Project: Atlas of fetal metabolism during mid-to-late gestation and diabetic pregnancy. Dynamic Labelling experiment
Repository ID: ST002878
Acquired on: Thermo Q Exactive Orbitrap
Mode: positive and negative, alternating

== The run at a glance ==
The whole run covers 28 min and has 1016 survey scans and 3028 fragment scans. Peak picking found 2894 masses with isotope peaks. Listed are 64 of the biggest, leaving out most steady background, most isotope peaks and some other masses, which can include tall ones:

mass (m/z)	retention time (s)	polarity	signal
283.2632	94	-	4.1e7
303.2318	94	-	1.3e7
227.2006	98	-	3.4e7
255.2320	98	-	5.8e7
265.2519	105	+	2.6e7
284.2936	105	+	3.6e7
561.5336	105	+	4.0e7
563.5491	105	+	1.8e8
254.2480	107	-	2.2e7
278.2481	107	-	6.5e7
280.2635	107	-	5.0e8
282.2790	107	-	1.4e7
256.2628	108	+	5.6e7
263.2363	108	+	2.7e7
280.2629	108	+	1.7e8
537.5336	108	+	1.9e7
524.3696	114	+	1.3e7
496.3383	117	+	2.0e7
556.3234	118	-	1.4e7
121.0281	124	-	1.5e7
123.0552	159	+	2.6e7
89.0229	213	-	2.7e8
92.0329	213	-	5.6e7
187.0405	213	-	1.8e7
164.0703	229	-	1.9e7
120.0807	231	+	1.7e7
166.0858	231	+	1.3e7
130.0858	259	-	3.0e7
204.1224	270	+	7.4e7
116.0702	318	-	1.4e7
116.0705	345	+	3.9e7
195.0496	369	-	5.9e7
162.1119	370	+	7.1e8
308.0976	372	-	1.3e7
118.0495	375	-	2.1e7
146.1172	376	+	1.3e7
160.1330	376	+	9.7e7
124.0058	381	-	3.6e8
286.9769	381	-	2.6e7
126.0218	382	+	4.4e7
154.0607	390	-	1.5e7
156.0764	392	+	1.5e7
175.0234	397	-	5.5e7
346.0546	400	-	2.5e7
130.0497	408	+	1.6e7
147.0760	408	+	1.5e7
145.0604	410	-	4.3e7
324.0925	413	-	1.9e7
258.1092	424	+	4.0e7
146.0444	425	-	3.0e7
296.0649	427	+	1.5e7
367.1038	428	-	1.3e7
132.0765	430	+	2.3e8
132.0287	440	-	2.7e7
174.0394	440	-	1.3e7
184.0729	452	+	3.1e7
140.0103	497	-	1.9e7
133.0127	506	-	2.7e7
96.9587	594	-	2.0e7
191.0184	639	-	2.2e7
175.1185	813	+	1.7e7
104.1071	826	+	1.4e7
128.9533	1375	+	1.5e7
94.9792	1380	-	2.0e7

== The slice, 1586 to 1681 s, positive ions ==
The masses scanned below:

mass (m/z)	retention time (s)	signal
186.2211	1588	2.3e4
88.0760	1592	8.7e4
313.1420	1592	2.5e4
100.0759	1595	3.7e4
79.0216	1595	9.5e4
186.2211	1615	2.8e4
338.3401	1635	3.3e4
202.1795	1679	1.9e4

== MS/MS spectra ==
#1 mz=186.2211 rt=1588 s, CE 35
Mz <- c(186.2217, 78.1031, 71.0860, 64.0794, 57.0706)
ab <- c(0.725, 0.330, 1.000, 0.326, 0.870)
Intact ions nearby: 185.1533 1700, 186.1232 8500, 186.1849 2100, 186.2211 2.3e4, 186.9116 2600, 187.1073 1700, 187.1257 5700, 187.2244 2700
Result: The ion is C12H28N+. Likely class: Organonitrogen compounds.
Peaks: 186.2217 C12H28N+ precursor | 71.0860 C5H11+ | 57.0706 C4H9+

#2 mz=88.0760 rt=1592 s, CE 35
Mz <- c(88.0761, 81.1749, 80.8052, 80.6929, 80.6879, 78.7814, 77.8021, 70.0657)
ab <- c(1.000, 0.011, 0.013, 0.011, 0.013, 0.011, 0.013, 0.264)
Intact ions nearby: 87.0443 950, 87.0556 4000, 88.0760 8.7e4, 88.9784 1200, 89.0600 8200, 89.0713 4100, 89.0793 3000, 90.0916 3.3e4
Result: The ion is C4H10NO+. A better scan would help confirm this.
Structure candidates, most likely first: 23% Diethanolamine, OCCNCCO as [M+H-H2O]+ | 4% 1,2-dimethylaziridin-2-ol, CN1CC1(C)O as [M+H]+ | 3% 2-(1-Aziridinyl)ethanol, OCCN1CC1 as [M+H]+ | 70% not listed
Peaks: 88.0761 C4H10NO+ precursor | 70.0657 C4H8N+ loss of H2O

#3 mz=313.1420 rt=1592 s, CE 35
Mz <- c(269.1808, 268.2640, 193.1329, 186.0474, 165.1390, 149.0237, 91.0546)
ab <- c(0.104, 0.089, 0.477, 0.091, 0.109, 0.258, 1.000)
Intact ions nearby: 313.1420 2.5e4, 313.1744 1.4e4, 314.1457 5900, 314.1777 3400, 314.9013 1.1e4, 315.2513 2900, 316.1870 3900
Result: [M+H]+ of C19H20O4; probably Benzyl butyl phthalate, CCCCOC(=O)c1ccccc1C(=O)OCc1ccccc1 or a near isomer. Likely class: Benzene and substituted derivatives. A better scan would help confirm this.
Peaks: 149.0237 C8H5O3+ | 91.0546 C7H7+

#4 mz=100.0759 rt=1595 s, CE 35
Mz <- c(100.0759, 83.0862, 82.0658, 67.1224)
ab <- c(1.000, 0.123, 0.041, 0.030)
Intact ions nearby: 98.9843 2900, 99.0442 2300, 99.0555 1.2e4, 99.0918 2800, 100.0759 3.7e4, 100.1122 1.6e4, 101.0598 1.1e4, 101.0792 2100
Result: The ion is C5H10NO+. A better scan would help confirm this.

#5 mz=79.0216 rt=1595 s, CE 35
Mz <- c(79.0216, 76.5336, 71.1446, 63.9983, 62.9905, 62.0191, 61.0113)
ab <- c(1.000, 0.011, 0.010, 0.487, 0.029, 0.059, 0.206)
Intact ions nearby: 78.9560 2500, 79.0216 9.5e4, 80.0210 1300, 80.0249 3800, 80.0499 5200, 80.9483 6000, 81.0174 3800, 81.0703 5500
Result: [M+H]+ of C2H6OS; probably Dimethyl sulfoxide, C[S+](C)[O-] or a near isomer.
Structure candidates for C2H6OS [M+H]+, most likely first: 45% Dimethyl sulfoxide, C[S+](C)[O-] | 55% not listed
Peaks: 79.0216 C2H7OS+ precursor | 62.9905 CH3OS+ loss of CH4 | 61.0113 C2H5S+ loss of H2O

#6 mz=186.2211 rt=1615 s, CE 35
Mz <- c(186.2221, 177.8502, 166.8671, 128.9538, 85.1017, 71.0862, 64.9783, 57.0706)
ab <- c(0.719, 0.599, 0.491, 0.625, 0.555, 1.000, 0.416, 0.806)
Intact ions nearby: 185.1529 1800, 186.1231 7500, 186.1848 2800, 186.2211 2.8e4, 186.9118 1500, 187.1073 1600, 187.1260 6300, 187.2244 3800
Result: The ion is C12H28N+. Likely class: Organonitrogen compounds.
Peaks: 186.2221 C12H28N+ precursor | 85.1017 C6H13+ | 71.0862 C5H11+ | 57.0706 C4H9+

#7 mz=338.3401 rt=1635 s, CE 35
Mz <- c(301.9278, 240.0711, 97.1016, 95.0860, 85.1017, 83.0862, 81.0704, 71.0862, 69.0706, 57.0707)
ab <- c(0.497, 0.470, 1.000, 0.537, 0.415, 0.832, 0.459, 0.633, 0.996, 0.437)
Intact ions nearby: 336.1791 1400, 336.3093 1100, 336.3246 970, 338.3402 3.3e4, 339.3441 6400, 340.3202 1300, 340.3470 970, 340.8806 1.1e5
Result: The ion is C22H44NO+. Likely class: Fatty Acyls.
Peaks: 97.1016 C7H13+ | 95.0860 C7H11+ | 85.1017 C6H13+ | 83.0862 C6H11+ | 81.0704 C6H9+ | 71.0862 C5H11+ | 69.0706 C5H9+ | 57.0707 C4H9+

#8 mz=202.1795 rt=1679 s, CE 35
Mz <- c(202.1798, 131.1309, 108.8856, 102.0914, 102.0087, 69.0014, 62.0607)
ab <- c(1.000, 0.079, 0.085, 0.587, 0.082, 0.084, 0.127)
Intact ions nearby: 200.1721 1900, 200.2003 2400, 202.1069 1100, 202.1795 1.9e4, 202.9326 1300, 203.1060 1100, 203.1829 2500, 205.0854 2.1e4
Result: [M+H]+ of C11H23NO2, probably 4-Hydroxy-1-(2-hydroxyethyl)-2,2,6,6-tetramethylpiperidine, CC1(C)CC(O)CC(C)(C)N1CCO.
Structure candidates for C11H23NO2 [M+H]+, most likely first: 71% 4-Hydroxy-1-(2-hydroxyethyl)-2,2,6,6-tetramethylpiperidine, CC1(C)CC(O)CC(C)(C)N1CCO | 3% 1-(methoxymethyl)-2,2,6,6-tetramethylpiperidin-4-ol, COCN1C(C)(C)CC(O)CC1(C)C | 26% not listed
Peaks: 202.1798 C11H24NO2+ precursor | 102.0914 C5H12NO+ | 62.0607 C2H8NO+

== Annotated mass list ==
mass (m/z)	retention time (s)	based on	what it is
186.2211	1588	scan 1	C12H28N+
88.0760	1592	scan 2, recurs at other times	probably C4H10NO+ (perhaps background, or a peak's tail)
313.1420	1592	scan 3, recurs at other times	likely Benzyl butyl phthalate or an isomer, C19H20O4 [M+H]+, usually a lab contaminant (perhaps background, or a peak's tail)
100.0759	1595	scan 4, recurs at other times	probably C5H10NO+ (perhaps background, or a peak's tail)
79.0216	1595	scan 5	likely Dimethyl sulfoxide or an isomer, C2H6OS [M+H]+, usually a lab contaminant
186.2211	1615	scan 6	C12H28N+
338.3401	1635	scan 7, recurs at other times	C22H44NO+ (perhaps background, or a peak's tail)
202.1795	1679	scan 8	likely 4-Hydroxy-1-(2-hydroxyethyl)-2,2,6,6-tetramethylpiperidine, C11H23NO2 [M+H]+, usually a lab contaminant